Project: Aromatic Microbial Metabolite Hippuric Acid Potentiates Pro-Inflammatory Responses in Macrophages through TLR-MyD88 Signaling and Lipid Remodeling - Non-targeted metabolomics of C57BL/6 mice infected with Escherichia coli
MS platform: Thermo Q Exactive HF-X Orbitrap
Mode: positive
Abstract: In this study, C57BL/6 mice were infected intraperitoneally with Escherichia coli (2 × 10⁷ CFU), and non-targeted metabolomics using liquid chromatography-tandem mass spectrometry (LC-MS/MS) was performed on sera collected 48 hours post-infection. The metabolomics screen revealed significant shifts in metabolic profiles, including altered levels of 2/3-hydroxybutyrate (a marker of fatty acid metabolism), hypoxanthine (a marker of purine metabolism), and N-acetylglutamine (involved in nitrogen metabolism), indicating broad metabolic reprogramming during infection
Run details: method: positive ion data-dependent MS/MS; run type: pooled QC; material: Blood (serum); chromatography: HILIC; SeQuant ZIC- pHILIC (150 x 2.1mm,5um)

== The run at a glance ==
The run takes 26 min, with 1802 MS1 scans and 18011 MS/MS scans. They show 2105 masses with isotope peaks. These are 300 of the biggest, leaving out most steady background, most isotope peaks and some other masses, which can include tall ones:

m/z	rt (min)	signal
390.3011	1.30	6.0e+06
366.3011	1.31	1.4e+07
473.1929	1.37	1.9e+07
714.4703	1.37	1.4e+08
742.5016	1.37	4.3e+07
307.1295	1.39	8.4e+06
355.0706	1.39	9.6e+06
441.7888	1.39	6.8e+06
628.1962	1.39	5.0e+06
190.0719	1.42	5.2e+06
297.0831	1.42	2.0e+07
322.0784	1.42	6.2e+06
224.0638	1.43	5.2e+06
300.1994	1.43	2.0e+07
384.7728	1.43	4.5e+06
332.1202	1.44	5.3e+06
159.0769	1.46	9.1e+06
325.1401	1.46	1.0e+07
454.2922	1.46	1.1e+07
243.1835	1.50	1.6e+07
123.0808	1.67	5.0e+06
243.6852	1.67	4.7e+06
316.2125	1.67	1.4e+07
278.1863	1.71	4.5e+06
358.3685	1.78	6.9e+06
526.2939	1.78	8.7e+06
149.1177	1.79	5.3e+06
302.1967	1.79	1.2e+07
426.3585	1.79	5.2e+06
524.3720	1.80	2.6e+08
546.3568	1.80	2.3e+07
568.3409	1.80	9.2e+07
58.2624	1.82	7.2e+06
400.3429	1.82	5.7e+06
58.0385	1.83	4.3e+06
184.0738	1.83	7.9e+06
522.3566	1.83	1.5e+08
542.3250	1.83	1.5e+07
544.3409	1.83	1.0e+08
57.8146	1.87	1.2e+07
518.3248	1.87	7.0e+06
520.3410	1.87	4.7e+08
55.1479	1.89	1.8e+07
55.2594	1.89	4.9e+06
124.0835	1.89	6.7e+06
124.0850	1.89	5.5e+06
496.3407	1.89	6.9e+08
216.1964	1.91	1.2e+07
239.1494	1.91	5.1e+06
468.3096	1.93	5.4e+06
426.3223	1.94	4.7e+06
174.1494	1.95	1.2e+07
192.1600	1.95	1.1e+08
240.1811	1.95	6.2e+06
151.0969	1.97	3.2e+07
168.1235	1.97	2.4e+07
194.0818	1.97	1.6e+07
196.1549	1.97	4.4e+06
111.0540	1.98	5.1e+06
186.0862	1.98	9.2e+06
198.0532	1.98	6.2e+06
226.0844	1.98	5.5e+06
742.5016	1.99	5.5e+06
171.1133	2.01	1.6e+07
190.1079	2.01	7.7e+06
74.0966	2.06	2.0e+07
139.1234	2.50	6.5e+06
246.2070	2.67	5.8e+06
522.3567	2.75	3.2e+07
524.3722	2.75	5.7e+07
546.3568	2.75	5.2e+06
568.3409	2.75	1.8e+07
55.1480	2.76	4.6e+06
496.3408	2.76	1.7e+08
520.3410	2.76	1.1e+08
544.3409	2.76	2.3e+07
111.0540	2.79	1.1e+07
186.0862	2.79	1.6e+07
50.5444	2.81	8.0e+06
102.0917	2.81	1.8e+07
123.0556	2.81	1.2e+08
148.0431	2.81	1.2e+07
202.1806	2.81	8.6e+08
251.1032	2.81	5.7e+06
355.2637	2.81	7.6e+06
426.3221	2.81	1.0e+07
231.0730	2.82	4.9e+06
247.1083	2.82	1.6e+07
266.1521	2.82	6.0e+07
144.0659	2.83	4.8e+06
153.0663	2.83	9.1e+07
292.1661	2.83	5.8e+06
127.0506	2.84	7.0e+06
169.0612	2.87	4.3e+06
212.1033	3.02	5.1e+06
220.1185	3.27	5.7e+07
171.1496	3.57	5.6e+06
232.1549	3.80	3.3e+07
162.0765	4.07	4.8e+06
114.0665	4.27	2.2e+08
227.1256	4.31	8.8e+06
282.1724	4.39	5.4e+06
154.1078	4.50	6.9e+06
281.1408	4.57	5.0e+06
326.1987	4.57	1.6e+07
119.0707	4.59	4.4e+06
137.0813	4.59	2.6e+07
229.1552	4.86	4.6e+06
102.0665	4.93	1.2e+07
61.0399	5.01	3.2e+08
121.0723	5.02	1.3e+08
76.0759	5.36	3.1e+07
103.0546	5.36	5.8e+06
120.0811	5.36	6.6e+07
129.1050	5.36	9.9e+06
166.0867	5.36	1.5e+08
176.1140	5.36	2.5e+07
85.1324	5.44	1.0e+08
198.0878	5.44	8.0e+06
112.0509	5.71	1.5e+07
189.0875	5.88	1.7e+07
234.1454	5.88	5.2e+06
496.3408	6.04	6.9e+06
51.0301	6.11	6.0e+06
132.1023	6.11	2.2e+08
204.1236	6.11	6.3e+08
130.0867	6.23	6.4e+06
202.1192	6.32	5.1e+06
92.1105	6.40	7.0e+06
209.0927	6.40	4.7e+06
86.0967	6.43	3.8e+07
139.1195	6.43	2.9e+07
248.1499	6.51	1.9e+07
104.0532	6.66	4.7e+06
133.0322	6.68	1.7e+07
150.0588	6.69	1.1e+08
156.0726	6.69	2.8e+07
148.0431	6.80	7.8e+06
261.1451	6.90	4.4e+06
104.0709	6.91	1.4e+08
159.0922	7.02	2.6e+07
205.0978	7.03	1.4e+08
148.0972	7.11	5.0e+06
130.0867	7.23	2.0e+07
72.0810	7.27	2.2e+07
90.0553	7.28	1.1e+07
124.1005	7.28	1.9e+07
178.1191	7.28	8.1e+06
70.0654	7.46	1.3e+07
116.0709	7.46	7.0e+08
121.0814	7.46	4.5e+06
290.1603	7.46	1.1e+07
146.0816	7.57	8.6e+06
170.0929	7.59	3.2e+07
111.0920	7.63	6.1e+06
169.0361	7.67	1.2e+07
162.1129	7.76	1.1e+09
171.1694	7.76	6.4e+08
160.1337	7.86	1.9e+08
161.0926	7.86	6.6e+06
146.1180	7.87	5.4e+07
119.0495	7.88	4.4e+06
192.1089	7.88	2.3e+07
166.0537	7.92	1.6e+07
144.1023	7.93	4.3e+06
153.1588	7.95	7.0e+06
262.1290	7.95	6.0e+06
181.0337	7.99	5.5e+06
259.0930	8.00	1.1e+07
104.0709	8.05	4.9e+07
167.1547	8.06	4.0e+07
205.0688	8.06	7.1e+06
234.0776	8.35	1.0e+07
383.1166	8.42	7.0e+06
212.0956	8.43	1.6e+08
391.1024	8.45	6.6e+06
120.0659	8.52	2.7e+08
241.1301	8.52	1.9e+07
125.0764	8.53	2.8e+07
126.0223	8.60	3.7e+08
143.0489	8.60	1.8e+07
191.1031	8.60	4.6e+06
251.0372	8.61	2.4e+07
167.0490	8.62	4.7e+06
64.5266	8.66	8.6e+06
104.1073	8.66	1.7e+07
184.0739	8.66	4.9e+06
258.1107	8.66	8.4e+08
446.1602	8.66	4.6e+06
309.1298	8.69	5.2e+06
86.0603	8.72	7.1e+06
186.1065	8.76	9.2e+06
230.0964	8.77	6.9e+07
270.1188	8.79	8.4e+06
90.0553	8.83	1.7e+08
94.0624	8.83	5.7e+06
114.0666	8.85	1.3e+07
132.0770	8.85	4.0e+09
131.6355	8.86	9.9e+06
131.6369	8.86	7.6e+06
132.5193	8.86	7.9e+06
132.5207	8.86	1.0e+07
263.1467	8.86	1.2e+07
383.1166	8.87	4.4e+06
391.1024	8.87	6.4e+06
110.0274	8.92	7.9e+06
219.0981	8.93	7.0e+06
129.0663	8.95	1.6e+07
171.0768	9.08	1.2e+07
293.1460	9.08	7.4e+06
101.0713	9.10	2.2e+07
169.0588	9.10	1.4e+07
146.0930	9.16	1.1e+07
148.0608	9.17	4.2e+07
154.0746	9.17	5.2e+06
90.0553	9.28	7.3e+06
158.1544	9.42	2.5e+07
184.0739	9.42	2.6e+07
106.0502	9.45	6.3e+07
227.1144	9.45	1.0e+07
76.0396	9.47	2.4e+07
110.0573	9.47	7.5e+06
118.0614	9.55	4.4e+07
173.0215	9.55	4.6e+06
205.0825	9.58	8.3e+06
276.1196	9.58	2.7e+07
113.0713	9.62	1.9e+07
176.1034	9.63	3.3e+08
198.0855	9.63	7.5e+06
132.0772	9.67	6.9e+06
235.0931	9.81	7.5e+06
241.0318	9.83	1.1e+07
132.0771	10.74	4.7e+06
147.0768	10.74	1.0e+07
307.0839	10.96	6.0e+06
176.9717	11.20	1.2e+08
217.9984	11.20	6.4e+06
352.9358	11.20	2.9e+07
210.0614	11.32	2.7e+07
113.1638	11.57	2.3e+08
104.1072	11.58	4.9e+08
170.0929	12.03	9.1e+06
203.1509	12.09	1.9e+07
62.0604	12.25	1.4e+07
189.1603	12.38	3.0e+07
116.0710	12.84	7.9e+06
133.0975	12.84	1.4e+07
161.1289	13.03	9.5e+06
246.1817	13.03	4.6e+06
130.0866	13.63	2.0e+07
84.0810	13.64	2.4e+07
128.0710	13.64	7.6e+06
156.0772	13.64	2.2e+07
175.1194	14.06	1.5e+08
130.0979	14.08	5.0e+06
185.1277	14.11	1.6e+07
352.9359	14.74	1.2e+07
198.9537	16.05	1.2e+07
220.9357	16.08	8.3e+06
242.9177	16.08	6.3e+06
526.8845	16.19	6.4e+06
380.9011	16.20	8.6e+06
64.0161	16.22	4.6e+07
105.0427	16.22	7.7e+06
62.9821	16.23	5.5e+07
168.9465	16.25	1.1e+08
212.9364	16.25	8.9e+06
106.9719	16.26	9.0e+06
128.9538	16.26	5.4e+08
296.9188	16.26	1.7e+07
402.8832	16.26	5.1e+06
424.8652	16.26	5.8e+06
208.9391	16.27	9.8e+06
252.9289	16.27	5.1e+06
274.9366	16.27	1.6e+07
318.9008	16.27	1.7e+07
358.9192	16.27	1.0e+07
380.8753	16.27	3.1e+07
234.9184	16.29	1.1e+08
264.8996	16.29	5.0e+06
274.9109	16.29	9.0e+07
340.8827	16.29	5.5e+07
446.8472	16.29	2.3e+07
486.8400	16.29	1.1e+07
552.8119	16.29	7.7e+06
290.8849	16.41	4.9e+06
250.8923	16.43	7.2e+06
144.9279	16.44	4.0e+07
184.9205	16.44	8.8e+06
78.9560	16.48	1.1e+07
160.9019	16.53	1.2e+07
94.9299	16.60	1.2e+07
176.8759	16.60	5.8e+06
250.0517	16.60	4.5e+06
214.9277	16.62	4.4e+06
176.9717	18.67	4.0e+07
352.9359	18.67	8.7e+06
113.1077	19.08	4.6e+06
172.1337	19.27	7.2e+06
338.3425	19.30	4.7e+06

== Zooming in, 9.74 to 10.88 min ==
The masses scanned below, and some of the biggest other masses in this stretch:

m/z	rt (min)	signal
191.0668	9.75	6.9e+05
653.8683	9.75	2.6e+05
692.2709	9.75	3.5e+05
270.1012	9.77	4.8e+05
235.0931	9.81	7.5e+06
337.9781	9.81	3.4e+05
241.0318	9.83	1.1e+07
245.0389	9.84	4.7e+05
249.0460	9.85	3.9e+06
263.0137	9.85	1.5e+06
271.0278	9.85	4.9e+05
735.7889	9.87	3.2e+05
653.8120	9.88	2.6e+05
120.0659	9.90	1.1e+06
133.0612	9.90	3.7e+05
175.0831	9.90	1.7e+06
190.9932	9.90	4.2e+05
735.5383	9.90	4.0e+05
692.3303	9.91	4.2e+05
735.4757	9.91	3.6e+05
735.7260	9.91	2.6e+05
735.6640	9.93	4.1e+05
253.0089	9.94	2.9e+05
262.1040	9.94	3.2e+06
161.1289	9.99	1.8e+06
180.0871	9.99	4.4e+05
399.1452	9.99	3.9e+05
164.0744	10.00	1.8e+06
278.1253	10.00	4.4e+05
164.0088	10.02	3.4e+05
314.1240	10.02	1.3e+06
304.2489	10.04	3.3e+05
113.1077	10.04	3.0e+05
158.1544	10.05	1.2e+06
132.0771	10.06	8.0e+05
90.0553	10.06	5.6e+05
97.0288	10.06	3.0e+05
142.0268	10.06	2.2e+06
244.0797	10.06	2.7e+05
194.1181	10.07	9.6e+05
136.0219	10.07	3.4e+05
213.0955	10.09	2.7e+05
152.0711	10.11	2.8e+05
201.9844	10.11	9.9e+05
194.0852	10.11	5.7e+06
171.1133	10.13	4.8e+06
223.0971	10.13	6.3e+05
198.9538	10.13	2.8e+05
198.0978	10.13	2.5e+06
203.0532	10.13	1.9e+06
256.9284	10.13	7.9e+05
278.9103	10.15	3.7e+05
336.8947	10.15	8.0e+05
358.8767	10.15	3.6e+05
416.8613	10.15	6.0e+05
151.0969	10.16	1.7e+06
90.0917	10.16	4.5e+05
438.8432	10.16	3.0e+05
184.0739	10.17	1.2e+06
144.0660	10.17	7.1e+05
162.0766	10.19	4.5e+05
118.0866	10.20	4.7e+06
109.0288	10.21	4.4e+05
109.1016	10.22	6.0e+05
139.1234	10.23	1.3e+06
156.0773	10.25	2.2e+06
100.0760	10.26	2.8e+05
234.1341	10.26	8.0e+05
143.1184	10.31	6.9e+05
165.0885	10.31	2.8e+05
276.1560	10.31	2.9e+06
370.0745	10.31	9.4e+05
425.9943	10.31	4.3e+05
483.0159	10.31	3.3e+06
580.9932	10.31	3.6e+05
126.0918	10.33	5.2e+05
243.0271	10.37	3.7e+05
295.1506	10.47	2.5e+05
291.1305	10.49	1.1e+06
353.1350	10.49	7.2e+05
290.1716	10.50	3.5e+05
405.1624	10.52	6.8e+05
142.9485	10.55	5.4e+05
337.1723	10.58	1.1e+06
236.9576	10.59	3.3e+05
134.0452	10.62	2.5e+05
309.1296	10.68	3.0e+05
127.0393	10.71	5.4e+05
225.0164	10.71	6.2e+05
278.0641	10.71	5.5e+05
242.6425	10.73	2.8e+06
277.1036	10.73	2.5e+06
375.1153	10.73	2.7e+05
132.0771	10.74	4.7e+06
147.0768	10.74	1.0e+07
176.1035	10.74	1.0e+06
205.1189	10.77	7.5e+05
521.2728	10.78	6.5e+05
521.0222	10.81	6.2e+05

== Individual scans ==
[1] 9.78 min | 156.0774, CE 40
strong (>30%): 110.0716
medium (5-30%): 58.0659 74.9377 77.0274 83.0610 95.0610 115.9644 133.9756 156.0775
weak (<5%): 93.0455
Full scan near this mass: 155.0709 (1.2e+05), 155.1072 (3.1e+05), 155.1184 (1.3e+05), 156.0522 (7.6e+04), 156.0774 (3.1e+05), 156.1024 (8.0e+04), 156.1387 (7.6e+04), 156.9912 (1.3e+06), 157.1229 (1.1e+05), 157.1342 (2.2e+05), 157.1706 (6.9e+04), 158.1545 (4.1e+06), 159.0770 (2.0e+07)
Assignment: Tentatively histidine, NC(Cc1c[nH]cn1)C(=O)O (C6H9N3O2, [M+H]+). This spectrum alone may not be enough to confirm it.
Assigned peaks:
- 58.0659 = C3H8N+ (loss of C3H2N2O2)
- 83.0610 = C4H7N2+ (loss of C2H3NO2)
- 93.0455 = C5H5N2+ (loss of CH5NO2)
- 95.0610 = C5H7N2+ (loss of CH3NO2)
- 110.0716 = C5H8N3+ (loss of CH2O2)
- 156.0775 = C6H10N3O2+ precursor
Chance of each structure for C6H9N3O2 [M+H]+:
- 54% histidine, NC(Cc1c[nH]cn1)C(=O)O
- 46% not listed

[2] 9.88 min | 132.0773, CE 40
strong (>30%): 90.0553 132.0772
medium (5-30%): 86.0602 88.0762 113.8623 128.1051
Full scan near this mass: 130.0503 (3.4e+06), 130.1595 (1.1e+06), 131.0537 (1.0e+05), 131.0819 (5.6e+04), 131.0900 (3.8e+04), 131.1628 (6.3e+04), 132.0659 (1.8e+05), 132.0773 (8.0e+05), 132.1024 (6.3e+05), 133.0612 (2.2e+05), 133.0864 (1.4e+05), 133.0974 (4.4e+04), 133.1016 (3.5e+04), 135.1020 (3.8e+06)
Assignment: C4H10N3O2+; most likely C4H9N3O2 as [M+H]+. No structure assigned. Class: Carboxylic acids and derivatives.
Assigned peaks:
- 90.0553 = C3H8NO2+ (loss of CH2N2)
- 132.0772 = C4H10N3O2+ precursor
Chance of each structure for C4H9N3O2 [M+H]+:
- 48% Creatine, CN(CC(=O)O)C(=N)N
- 52% not listed

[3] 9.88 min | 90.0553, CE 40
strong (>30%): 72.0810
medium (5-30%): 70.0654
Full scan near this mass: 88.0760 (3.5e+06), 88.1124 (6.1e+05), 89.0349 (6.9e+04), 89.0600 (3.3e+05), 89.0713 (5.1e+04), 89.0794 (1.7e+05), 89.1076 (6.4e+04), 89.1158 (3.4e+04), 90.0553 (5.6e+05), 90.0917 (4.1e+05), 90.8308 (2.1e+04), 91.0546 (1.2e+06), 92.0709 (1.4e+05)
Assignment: Ion formula probably C3H8NO2+. Some main peaks are unassigned, so the spectrum may be mixed.

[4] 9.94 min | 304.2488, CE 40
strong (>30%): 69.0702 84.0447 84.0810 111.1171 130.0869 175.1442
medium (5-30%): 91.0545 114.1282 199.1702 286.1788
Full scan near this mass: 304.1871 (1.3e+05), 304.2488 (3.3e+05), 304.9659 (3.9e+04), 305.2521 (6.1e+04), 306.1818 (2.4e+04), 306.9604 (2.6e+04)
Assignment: Composition C16H34NO4+; not identified further. Class: Carboxylic acids and derivatives.
Assigned peaks:
- 69.0702 = C5H9+
- 91.0545 = C7H7+
- 111.1171 = C8H15+
- 199.1702 = C12H23O2+

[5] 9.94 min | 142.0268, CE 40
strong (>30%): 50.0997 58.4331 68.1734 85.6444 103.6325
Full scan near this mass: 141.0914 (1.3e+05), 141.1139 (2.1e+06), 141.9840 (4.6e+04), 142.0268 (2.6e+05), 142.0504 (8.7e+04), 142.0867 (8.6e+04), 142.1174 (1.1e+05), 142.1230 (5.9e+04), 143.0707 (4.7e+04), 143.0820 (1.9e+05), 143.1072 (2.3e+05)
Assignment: Ion formula probably C4H9KNO2+. Another ion of the same compound would help confirm this. Some main peaks are unassigned, so the spectrum may be mixed. The spectrum may be mixed.

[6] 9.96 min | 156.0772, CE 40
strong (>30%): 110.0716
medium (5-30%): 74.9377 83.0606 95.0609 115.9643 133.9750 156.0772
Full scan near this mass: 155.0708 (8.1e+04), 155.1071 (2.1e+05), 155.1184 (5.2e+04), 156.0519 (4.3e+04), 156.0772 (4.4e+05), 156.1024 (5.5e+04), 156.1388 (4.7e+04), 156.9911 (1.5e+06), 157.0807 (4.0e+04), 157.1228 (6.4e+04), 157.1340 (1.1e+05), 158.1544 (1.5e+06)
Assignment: Likely histidine, NC(Cc1c[nH]cn1)C(=O)O or a close isomer (C6H9N3O2, [M+H]+). Class: Carboxylic acids and derivatives.
Assigned peaks:
- 83.0606 = C4H7N2+ (loss of C2H3NO2)
- 95.0609 = C5H7N2+ (loss of CH3NO2)
- 110.0716 = C5H8N3+ (loss of CH2O2)
- 156.0772 = C6H10N3O2+ precursor
Chance of each structure for C6H9N3O2 [M+H]+:
- 42% histidine, NC(Cc1c[nH]cn1)C(=O)O
- 58% not listed

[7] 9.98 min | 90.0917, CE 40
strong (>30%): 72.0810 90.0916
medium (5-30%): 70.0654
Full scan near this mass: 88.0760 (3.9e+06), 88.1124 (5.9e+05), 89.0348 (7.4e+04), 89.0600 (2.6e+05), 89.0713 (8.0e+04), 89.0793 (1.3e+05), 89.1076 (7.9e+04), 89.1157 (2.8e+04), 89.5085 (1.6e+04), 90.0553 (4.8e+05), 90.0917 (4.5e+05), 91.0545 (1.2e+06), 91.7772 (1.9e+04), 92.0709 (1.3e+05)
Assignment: Composition C4H12NO+; not identified further. Class: Organonitrogen compounds. May be an in-source fragment.
Assigned peaks:
- 72.0810 = C4H10N+ (loss of H2O)
- 90.0916 = C4H12NO+ precursor

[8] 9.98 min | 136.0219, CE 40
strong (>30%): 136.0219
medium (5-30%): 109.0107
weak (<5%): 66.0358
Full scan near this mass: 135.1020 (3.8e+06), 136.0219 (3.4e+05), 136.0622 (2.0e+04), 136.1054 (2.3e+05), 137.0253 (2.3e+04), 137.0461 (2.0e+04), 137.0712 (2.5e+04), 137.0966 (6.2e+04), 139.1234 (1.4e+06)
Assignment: Composition C7H6NS+; not identified further. This scan alone may not settle the call.
Assigned peaks:
- 109.0107 = C6H5S+ (loss of HCN)
- 136.0219 = C7H6NS+ precursor

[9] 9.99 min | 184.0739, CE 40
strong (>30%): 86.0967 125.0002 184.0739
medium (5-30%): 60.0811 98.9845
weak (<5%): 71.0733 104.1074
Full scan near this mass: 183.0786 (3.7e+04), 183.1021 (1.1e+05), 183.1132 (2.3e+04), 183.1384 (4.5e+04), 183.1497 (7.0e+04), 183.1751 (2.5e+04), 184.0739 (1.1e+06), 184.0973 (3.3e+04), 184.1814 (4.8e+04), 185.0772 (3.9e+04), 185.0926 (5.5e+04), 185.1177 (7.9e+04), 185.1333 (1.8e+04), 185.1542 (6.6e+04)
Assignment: Composition C5H15NO4P+; not identified further.
Assigned peaks:
- 60.0811 = C3H10N+
- 86.0967 = C5H12N+ (loss of H3PO4)
- 98.9845 = H4O4P+ (loss of C5H11N)
- 104.1074 = C5H14NO+ (loss of HPO3)
- 125.0002 = C2H6O4P+ (loss of C3H9N)
- 184.0739 = C5H15NO4P+ precursor

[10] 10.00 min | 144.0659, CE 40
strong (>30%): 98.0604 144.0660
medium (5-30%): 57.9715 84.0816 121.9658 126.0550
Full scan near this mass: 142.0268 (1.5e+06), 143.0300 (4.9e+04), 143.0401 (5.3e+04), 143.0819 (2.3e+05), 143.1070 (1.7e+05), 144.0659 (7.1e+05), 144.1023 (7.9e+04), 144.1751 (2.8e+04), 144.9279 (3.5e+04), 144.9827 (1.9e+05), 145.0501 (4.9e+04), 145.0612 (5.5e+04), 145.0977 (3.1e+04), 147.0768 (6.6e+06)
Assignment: C6H10NO3+; most likely C6H9NO3 as [M+H]+. No structure assigned.
Assigned peaks:
- 98.0604 = C5H8NO+ (loss of CH2O2)
- 126.0550 = C6H8NO2+ (loss of H2O)
- 144.0660 = C6H10NO3+ precursor
Chance of each structure for C6H9NO3 [M+H]+:
- 5% 2-methyl-3-oxopyrrolidine-2-carboxylic acid, CC1(C(=O)O)NCCC1=O
- 5% 5-methyl-4-oxopyrrolidine-2-carboxylic acid, CC1NC(C(=O)O)CC1=O
- 3% 1-amino-2,2-dimethyl-3-oxocyclopropane-1-carboxylic acid, CC1(C)C(=O)C1(N)C(=O)O
- 87% not listed

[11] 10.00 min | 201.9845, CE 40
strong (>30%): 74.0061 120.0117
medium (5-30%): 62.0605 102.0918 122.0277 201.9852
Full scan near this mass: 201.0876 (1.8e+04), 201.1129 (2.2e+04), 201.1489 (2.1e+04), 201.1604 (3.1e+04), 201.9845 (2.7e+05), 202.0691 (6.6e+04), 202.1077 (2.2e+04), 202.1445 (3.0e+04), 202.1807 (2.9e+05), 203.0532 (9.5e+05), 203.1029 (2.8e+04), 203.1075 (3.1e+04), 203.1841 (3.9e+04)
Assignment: Likely Cysteine-S-sulfate, NC(CSS(=O)(=O)O)C(=O)O (C3H7NO5S2, [M+H]+). Class: Carboxylic acids and derivatives. The spectrum may be mixed.
Assigned peaks:
- 62.0605 = C2H8NO+
- 74.0061 = C2H4NS+
- 120.0117 = C3H6NO2S+ (loss of H2O3S)
- 122.0277 = C3H8NO2S+ (loss of SO3)
- 201.9852 = C3H8NO5S2+ precursor
Chance of each structure for C3H7NO5S2 [M+H]+:
- 78% Cysteine-S-sulfate, NC(CSS(=O)(=O)O)C(=O)O
- 22% not listed

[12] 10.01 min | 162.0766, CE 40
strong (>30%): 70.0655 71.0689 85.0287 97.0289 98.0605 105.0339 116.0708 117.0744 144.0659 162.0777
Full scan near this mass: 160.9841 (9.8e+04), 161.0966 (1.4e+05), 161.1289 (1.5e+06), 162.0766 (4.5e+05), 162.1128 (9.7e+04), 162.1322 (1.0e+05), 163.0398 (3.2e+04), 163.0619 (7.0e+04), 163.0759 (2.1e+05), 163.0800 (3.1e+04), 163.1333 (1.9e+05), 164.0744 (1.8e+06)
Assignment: Composition C6H12NO4+; not identified further.
Assigned peaks:
- 70.0655 = C4H8N+ (loss of C2H4O4)
- 85.0287 = C4H5O2+ (loss of C2H7NO2)
- 97.0289 = C5H5O2+
- 98.0605 = C5H8NO+ (loss of CH2O2 + H2O)
- 116.0708 = C5H10NO2+ (loss of CH2O2)
- 144.0659 = C6H10NO3+ (loss of H2O)
- 162.0777 = C6H12NO4+ precursor

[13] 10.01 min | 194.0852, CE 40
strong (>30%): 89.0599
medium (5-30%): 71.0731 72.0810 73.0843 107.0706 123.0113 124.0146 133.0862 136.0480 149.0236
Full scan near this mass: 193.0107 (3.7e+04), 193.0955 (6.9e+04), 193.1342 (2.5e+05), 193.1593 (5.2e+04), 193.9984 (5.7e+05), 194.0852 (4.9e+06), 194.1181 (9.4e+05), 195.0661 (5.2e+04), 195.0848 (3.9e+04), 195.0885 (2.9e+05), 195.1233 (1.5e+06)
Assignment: Ion formula probably C7H16NO3S+.
Assigned peaks:
- 72.0810 = C4H10N+
- 89.0599 = C4H9O2+
- 107.0706 = C4H11O3+ (loss of C3H5NS)
- 123.0113 = C3H7O3S+ (loss of C4H9N)
- 133.0862 = C6H13O3+ (loss of CH3NS)

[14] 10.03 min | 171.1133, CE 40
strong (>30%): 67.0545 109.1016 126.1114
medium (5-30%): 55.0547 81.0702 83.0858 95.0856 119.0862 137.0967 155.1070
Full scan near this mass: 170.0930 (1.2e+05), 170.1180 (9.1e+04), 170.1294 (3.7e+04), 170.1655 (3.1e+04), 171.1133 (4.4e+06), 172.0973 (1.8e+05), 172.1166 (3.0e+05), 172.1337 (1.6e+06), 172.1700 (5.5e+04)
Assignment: Composition C8H15N2O2+; not identified further.

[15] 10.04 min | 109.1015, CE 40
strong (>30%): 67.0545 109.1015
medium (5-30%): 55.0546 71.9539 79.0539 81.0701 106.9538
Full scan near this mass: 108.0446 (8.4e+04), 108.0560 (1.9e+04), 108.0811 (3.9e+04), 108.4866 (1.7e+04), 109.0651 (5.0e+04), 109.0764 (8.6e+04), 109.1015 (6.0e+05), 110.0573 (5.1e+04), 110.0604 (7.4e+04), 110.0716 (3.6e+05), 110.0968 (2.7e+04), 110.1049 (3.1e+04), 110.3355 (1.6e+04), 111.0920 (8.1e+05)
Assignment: Composition C8H13+; not identified further.
Assigned peaks:
- 55.0546 = C4H7+ (loss of C4H6)
- 67.0545 = C5H7+ (loss of C3H6)
- 79.0539 = C6H7+ (loss of C2H6)
- 81.0701 = C6H9+ (loss of C2H4)
- 109.1015 = C8H13+ precursor

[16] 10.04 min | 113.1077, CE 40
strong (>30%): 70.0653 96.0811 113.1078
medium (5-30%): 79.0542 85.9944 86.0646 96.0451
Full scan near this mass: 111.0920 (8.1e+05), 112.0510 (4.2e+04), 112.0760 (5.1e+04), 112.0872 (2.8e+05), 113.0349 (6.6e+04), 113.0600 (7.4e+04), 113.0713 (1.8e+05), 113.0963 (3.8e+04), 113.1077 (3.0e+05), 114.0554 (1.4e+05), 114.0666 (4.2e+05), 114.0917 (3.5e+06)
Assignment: C6H13N2+; most likely C6H12N2 as [M+H]+. No structure assigned. This scan alone may not settle the call. The spectrum may be mixed.
Assigned peaks:
- 70.0653 = C4H8N+ (loss of C2H5N)
- 96.0811 = C6H10N+ (loss of NH3)
- 113.1078 = C6H13N2+ precursor
Chance of each structure for C6H12N2 [M+H]+:
- 12% 6-aminohexanenitrile, N#CCCCCCN
- 88% not listed

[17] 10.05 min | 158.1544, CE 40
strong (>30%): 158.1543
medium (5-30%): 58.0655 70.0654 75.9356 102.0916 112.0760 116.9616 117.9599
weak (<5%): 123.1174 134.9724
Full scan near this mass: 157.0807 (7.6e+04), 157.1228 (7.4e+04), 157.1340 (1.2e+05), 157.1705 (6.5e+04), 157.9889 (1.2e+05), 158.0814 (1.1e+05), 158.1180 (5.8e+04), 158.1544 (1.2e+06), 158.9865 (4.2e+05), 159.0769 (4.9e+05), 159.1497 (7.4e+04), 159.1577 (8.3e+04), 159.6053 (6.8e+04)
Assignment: Ion formula probably C9H20NO+.
Assigned peaks:
- 58.0655 = C3H8N+
- 70.0654 = C4H8N+ (loss of C5H12O)
- 102.0916 = C5H12NO+ (loss of C4H8)
- 123.1174 = C9H15+ (loss of H2O + NH3)
- 158.1543 = C9H20NO+ precursor

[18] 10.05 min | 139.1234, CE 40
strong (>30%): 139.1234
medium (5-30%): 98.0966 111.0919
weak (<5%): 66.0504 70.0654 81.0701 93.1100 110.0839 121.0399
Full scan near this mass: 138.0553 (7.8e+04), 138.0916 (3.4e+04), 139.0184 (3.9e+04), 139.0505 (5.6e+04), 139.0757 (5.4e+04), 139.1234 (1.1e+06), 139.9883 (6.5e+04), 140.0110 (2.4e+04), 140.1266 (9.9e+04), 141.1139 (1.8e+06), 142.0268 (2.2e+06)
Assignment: Composition C8H15N2+; not identified further.
Assigned peaks:
- 70.0654 = C4H8N+ (loss of C4H7N)
- 81.0701 = C6H9+ (loss of C2H6N2)
- 98.0966 = C6H12N+ (loss of C2H3N)
- 111.0919 = C6H11N2+ (loss of C2H4)
- 139.1234 = C8H15N2+ precursor

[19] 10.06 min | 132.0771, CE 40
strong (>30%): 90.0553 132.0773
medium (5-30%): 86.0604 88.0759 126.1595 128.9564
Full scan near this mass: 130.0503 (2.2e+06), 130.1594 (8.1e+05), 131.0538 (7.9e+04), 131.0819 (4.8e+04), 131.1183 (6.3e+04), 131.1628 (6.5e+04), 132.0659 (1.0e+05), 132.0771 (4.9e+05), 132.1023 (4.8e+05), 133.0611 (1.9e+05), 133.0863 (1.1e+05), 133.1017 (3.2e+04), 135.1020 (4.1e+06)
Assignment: C4H10N3O2+; most likely C4H9N3O2 as [M+H]+. No structure assigned. Class: Carboxylic acids and derivatives. The spectrum may be mixed.
Assigned peaks:
- 90.0553 = C3H8NO2+ (loss of CH2N2)
- 132.0773 = C4H10N3O2+ precursor
Chance of each structure for C4H9N3O2 [M+H]+:
- 48% Creatine, CN(CC(=O)O)C(=N)N
- 52% not listed

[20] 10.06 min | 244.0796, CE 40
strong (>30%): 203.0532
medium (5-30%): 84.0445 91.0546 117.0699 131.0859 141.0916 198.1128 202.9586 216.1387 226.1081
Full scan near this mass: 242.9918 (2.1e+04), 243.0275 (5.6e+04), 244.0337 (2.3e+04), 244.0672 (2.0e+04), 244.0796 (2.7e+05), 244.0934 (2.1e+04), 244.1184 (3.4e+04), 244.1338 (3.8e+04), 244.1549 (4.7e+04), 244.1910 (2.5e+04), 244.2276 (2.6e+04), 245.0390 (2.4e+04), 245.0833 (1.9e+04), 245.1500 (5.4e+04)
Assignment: Ranked ion formulas (unconfirmed): C14H14NOS+, score 0.78. If C14H14NOS+: assigned ions: 203.0532 C12H11OS+, 131.0859 C10H11+, 117.0699 C9H9+, 91.0546 C7H7+, 84.0445 C4H6NO+.

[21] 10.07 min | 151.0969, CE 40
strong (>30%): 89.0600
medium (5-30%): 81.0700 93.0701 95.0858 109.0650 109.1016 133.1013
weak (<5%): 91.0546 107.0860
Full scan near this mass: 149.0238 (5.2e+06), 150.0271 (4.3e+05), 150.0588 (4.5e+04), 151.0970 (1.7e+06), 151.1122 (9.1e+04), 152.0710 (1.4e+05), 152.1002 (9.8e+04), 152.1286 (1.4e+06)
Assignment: C6H15O4+; most likely C6H14O4 as [M+H]+. No structure assigned. Class: Organooxygen compounds.
Assigned peaks:
- 89.0600 = C4H9O2+ (loss of C2H6O2)
Chance of each structure for C6H14O4 [M+H]+:
- 51% Triethylene glycol, OCCOCCOCCO
- 49% not listed

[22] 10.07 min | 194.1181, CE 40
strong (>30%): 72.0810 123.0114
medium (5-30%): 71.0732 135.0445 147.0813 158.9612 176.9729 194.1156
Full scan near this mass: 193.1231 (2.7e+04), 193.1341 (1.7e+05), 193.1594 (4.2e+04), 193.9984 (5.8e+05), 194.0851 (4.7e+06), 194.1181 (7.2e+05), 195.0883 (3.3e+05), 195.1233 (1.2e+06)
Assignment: Small ions: 72.0810 C4H10N+. The spectrum may be mixed.

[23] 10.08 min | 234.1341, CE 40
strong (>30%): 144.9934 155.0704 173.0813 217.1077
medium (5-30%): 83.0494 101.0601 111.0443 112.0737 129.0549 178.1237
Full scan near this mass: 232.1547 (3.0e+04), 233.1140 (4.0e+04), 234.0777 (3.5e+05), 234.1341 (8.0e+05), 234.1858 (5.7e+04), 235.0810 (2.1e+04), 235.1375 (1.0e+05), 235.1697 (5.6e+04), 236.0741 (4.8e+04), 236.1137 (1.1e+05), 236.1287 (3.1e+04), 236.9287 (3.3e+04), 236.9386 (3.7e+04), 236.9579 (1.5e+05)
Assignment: Likely Lactone G (AA-DEG), O=C1CCCCC(=O)OCCOCCO1 or a close isomer (C10H16O5, [M+NH4]+).
Assigned peaks:
- 83.0494 = C5H7O+
- 101.0601 = C5H9O2+
- 111.0443 = C6H7O2+
- 129.0549 = C6H9O3+
- 155.0704 = C8H11O3+
- 173.0813 = C8H13O4+ (loss of C2H7NO)
- 217.1077 = C10H17O5+ (loss of NH3)
Chance of each structure for C10H16O5 [M+NH4]+:
- 41% Lactone G (AA-DEG), O=C1CCCCC(=O)OCCOCCO1
- 59% not listed

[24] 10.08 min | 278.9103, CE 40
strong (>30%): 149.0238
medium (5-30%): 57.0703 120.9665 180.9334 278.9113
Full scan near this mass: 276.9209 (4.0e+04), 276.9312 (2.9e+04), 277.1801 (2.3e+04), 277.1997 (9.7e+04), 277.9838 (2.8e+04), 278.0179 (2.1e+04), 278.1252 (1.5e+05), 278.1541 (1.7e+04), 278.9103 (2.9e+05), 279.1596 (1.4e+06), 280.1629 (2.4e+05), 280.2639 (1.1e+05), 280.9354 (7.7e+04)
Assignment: Small ions: 57.0703 C4H9+. The spectrum may be mixed.

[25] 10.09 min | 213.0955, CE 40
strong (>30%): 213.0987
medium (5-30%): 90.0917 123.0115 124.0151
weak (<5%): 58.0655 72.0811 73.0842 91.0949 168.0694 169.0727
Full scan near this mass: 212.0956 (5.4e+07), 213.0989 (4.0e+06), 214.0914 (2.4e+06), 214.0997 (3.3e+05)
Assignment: Small ions: 90.0917 C4H12NO+, 58.0655 C3H8N+. The spectrum may be mixed.

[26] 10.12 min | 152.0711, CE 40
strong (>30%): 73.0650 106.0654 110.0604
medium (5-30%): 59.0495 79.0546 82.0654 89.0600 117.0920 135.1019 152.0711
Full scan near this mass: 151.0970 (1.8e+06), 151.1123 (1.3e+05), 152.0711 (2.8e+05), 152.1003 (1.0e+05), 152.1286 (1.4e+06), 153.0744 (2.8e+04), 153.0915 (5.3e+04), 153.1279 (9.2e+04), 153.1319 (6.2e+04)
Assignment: Composition C8H10NO2+; not identified further.
Assigned peaks:
- 59.0495 = C3H7O+ (loss of C5H3NO)
- 79.0546 = C6H7+ (loss of C2H3NO2)
- 82.0654 = C5H8N+ (loss of C3H2O2)
- 106.0654 = C7H8N+ (loss of CH2O2)
- 110.0604 = C6H8NO+ (loss of C2H2O)
- 152.0711 = C8H10NO2+ precursor

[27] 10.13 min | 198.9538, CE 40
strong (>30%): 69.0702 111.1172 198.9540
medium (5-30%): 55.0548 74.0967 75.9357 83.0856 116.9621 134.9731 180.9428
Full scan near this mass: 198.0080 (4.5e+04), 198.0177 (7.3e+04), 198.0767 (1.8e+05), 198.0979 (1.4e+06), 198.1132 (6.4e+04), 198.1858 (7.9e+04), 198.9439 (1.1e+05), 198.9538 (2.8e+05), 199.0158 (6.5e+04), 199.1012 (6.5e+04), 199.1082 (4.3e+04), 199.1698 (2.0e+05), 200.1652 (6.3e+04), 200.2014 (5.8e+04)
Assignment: Composition CH6NaO6P2+; not identified further. Some main peaks are unassigned, so the spectrum may be mixed. The spectrum may be mixed.

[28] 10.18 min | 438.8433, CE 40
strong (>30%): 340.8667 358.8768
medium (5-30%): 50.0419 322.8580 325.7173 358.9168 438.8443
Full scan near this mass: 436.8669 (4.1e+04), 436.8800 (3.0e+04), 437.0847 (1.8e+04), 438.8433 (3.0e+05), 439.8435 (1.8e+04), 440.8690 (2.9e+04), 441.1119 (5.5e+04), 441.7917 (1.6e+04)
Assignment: Reads as inorganic or metal-containing ion.

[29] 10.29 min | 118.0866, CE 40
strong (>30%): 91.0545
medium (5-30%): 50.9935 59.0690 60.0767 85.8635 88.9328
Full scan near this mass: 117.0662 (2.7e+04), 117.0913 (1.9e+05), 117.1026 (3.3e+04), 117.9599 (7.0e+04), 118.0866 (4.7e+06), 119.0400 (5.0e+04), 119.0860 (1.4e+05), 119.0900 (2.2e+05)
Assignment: Ion formula probably C5H12NO2+. Some main peaks are unassigned, so the spectrum may be mixed.

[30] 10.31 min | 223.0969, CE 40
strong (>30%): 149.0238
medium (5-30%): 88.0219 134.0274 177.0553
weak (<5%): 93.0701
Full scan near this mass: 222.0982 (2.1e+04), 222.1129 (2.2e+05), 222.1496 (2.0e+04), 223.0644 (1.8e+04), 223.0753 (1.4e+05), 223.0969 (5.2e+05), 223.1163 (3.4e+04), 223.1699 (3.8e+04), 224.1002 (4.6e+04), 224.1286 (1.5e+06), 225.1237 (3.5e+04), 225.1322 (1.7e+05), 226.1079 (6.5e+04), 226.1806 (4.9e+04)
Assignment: Likely Diethyl phthalate, CCOC(=O)c1ccccc1C(=O)OCC (C12H14O4, [M+H]+). Class: Benzene and substituted derivatives.
Assigned peaks:
- 93.0701 = C7H9+
- 149.0238 = C8H5O3+ (loss of C4H10O)
- 177.0553 = C10H9O3+ (loss of C2H6O)
Chance of each structure for C12H14O4 [M+H]+:
- 78% Diethyl phthalate, CCOC(=O)c1ccccc1C(=O)OCC
- 22% not listed

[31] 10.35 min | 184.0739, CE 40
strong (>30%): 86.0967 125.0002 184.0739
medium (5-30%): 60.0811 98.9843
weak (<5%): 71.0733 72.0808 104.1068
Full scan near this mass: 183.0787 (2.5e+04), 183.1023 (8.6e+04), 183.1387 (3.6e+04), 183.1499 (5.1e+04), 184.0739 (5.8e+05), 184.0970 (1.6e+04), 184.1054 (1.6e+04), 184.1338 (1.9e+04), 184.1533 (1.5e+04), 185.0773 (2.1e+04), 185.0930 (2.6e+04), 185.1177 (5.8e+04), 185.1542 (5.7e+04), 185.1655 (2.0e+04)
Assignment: Composition C5H15NO4P+; not identified further.
Assigned peaks:
- 60.0811 = C3H10N+
- 72.0808 = C4H10N+
- 86.0967 = C5H12N+ (loss of H3PO4)
- 98.9843 = H4O4P+ (loss of C5H11N)
- 104.1068 = C5H14NO+ (loss of HPO3)
- 125.0002 = C2H6O4P+ (loss of C3H9N)
- 184.0739 = C5H15NO4P+ precursor

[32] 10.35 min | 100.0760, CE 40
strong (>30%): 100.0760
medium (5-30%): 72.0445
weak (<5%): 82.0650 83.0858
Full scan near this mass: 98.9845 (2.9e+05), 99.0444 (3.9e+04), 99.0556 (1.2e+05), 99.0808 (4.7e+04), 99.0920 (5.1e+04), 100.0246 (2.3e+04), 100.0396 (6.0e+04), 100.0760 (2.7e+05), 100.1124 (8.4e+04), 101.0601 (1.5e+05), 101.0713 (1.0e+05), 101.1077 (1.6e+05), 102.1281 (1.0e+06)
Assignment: Composition C5H10NO+; not identified further.
Assigned peaks:
- 72.0445 = C3H6NO+ (loss of C2H4)
- 82.0650 = C5H8N+ (loss of H2O)
- 100.0760 = C5H10NO+ precursor

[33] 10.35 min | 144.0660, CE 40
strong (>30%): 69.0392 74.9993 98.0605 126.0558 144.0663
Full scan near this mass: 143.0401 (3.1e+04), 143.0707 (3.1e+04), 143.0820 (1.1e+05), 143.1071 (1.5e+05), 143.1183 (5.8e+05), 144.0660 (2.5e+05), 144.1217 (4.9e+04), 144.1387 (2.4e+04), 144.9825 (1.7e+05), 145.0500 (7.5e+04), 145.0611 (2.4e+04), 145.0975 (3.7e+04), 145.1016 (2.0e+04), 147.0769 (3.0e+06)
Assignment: Composition C6H10NO3+; not identified further.
Assigned peaks:
- 98.0605 = C5H8NO+ (loss of CH2O2)
- 126.0558 = C6H8NO2+ (loss of H2O)
- 144.0663 = C6H10NO3+ precursor

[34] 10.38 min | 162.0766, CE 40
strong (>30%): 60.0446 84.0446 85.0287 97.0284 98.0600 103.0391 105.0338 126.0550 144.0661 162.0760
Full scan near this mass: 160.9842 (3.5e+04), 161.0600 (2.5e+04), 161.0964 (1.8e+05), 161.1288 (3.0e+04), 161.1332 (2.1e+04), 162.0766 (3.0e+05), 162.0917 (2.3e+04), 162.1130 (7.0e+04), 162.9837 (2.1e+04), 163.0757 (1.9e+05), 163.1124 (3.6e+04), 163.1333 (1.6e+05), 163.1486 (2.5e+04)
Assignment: Composition C6H12NO4+; not identified further.
Assigned peaks:
- 60.0446 = C2H6NO+
- 84.0446 = C4H6NO+ (loss of C2H6O3)
- 85.0287 = C4H5O2+ (loss of C2H7NO2)
- 97.0284 = C5H5O2+
- 98.0600 = C5H8NO+ (loss of CH2O2 + H2O)
- 103.0391 = C4H7O3+ (loss of C2H5NO)
- 126.0550 = C6H8NO2+ (loss of 2 H2O)
- 144.0661 = C6H10NO3+ (loss of H2O)
- 162.0760 = C6H12NO4+ precursor

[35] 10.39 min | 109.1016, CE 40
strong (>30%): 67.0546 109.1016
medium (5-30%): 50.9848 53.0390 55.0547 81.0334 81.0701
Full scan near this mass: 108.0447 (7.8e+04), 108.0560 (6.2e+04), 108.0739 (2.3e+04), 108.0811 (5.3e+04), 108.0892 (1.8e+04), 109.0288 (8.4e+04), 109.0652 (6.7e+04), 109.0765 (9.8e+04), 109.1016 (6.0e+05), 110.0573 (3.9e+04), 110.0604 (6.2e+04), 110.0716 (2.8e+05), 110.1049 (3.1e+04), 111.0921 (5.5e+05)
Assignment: Composition C8H13+; not identified further.
Assigned peaks:
- 53.0390 = C4H5+ (loss of C4H8)
- 55.0547 = C4H7+ (loss of C4H6)
- 67.0546 = C5H7+ (loss of C3H6)
- 81.0701 = C6H9+ (loss of C2H4)
- 109.1016 = C8H13+ precursor

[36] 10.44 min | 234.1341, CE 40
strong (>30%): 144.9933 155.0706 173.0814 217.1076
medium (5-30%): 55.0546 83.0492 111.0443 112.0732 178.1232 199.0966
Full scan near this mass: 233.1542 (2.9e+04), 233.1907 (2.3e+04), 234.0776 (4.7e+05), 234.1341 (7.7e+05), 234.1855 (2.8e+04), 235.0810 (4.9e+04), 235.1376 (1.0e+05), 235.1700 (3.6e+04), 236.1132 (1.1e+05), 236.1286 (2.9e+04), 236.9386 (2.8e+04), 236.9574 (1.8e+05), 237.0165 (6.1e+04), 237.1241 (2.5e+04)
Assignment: Likely Lactone G (AA-DEG), O=C1CCCCC(=O)OCCOCCO1 or a close isomer (C10H16O5, [M+NH4]+).
Assigned peaks:
- 55.0546 = C4H7+
- 83.0492 = C5H7O+
- 111.0443 = C6H7O2+
- 155.0706 = C8H11O3+
- 173.0814 = C8H13O4+ (loss of C2H7NO)
- 199.0966 = C10H15O4+ (loss of H2O + NH3)
- 217.1076 = C10H17O5+ (loss of NH3)
Chance of each structure for C10H16O5 [M+NH4]+:
- 39% Lactone G (AA-DEG), O=C1CCCCC(=O)OCCOCCO1
- 3% 9,10-dimethyl-1,4,7-trioxacycloundecane-8,11-dione, CC1C(=O)OCCOCCOC(=O)C1C
- 58% not listed

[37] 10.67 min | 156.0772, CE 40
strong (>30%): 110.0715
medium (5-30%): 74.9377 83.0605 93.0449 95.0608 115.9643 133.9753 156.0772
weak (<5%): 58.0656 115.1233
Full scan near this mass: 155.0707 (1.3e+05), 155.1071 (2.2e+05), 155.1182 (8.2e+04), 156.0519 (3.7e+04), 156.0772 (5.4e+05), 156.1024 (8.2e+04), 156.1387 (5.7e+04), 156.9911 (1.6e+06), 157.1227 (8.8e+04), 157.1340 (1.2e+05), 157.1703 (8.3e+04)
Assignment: Likely histidine, NC(Cc1c[nH]cn1)C(=O)O or a close isomer (C6H9N3O2, [M+H]+). Class: Carboxylic acids and derivatives.
Assigned peaks:
- 58.0656 = C3H8N+ (loss of C3H2N2O2)
- 83.0605 = C4H7N2+ (loss of C2H3NO2)
- 93.0449 = C5H5N2+ (loss of CH5NO2)
- 95.0608 = C5H7N2+ (loss of CH3NO2)
- 110.0715 = C5H8N3+ (loss of CH2O2)
- 156.0772 = C6H10N3O2+ precursor
Chance of each structure for C6H9N3O2 [M+H]+:
- 42% histidine, NC(Cc1c[nH]cn1)C(=O)O
- 58% not listed

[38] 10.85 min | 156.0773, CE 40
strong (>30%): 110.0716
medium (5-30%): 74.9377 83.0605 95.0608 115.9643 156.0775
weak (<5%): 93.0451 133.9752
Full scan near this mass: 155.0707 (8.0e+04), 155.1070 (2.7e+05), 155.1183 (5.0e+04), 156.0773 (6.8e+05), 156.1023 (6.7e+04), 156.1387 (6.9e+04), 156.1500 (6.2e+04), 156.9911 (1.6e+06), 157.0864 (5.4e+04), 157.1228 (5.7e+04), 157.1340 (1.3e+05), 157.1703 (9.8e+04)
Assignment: Likely histidine, NC(Cc1c[nH]cn1)C(=O)O or a close isomer (C6H9N3O2, [M+H]+). Class: Carboxylic acids and derivatives.
Assigned peaks:
- 83.0605 = C4H7N2+ (loss of C2H3NO2)
- 93.0451 = C5H5N2+ (loss of CH5NO2)
- 95.0608 = C5H7N2+ (loss of CH3NO2)
- 110.0716 = C5H8N3+ (loss of CH2O2)
- 156.0775 = C6H10N3O2+ precursor
Chance of each structure for C6H9N3O2 [M+H]+:
- 42% histidine, NC(Cc1c[nH]cn1)C(=O)O
- 58% not listed

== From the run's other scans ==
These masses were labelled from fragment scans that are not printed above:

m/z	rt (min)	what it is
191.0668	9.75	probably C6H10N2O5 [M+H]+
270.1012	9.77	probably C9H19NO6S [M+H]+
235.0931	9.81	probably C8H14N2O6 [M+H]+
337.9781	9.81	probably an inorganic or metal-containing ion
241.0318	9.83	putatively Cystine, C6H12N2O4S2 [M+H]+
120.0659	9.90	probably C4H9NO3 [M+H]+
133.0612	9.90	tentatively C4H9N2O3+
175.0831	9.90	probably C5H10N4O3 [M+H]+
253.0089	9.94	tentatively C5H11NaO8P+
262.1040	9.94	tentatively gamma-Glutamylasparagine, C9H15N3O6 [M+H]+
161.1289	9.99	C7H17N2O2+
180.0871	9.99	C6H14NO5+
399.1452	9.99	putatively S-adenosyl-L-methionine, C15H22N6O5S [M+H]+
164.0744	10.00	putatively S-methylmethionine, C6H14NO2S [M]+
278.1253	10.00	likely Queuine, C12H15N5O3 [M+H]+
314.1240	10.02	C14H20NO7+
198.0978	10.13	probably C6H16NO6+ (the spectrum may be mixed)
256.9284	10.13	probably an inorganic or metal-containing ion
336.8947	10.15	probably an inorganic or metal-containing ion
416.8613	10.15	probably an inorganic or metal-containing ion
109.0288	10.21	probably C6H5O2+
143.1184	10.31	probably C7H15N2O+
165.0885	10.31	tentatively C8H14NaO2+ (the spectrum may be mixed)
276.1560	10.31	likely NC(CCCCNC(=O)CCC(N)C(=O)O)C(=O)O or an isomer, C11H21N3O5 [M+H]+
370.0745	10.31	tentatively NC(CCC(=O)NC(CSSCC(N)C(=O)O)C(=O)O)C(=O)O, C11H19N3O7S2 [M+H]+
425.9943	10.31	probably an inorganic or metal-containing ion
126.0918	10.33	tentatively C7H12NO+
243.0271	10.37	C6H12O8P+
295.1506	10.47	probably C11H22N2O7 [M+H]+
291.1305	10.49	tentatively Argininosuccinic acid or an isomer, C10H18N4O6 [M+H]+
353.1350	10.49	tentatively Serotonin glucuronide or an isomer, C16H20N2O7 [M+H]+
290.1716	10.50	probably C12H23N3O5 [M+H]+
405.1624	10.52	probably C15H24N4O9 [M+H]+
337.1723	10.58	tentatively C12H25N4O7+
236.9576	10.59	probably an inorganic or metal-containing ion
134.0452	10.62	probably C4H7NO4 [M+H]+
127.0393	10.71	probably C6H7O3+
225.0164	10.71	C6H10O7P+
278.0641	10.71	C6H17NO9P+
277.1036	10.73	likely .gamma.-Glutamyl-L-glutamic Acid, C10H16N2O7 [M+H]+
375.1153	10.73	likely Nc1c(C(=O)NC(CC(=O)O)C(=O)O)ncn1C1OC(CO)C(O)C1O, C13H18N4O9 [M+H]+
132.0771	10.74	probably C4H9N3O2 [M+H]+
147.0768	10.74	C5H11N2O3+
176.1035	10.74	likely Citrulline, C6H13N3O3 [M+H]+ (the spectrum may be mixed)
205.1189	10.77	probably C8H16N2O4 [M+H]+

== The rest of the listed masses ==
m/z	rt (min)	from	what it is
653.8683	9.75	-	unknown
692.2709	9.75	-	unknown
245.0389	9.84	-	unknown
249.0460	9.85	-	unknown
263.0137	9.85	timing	probably [M+Na]+ of the molecule that gives 241.0318 (putatively Cystine)
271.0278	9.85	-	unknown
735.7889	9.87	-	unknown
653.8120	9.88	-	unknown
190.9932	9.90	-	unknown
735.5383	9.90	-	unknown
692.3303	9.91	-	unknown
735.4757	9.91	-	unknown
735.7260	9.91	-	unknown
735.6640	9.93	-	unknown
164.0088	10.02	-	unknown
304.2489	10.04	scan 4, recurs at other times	C16H34NO4+ (perhaps background, or a peak's tail)
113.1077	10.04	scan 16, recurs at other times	probably C6H12N2 [M+H]+ (the spectrum may be mixed) (perhaps background, or a peak's tail)
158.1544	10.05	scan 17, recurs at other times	tentatively C9H20NO+ (perhaps background, or a peak's tail)
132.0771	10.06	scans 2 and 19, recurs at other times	probably C4H9N3O2 [M+H]+ (perhaps background, or a peak's tail)
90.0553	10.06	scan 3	tentatively C3H8NO2+ (the spectrum may be mixed)
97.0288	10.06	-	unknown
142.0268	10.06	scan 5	tentatively C4H9KNO2+ (the spectrum may be mixed)
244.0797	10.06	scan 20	unknown
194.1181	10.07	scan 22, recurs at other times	unknown (perhaps background, or a peak's tail)
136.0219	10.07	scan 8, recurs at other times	probably C7H6NS+ (perhaps background, or a peak's tail)
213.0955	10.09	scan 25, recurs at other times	unknown (perhaps background, or a peak's tail)
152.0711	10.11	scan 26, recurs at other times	C8H10NO2+ (perhaps background, or a peak's tail)
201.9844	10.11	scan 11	likely Cysteine-S-sulfate, C3H7NO5S2 [M+H]+ (the spectrum may be mixed)
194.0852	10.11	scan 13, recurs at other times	tentatively C7H16NO3S+ (perhaps background, or a peak's tail)
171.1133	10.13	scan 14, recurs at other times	probably C8H15N2O2+ (perhaps background, or a peak's tail)
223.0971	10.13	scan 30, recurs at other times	likely Diethyl phthalate, C12H14O4 [M+H]+, usually a lab contaminant (perhaps background, or a peak's tail)
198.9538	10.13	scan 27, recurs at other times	probably CH6NaO6P2+ (the spectrum may be mixed) (perhaps background, or a peak's tail)
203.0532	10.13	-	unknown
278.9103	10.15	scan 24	unknown
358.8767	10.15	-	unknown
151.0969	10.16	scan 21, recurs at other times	probably C6H14O4 [M+H]+ (perhaps background, or a peak's tail)
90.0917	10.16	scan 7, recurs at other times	C4H12NO+ (perhaps background, or a peak's tail)
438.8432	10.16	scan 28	probably an inorganic or metal-containing ion
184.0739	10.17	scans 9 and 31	C5H15NO4P+
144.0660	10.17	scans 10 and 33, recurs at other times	probably C6H9NO3 [M+H]+ (perhaps background, or a peak's tail)
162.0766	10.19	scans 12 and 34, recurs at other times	C6H12NO4+ (perhaps background, or a peak's tail)
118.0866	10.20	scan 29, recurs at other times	tentatively C5H12NO2+ (the spectrum may be mixed) (perhaps background, or a peak's tail)
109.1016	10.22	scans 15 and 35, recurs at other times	C8H13+ (perhaps background, or a peak's tail)
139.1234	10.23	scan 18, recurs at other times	C8H15N2+ (perhaps background, or a peak's tail)
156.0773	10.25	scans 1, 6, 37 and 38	likely histidine or an isomer, C6H9N3O2 [M+H]+
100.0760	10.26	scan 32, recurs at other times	C5H10NO+ (perhaps background, or a peak's tail)
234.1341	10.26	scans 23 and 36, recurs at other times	likely Lactone G (AA-DEG) or an isomer, C10H16O5 [M+NH4]+, usually a lab contaminant (perhaps background, or a peak's tail)
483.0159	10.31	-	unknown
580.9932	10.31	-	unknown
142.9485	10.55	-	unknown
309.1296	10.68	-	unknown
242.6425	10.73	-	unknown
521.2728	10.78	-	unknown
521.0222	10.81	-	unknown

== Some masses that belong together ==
- At 9.83 min, 2 masses probably come from one molecule, putatively Cystine (C6H12N2O4S2): 241.0318 [M+H]+ and 263.0137 [M+Na]+.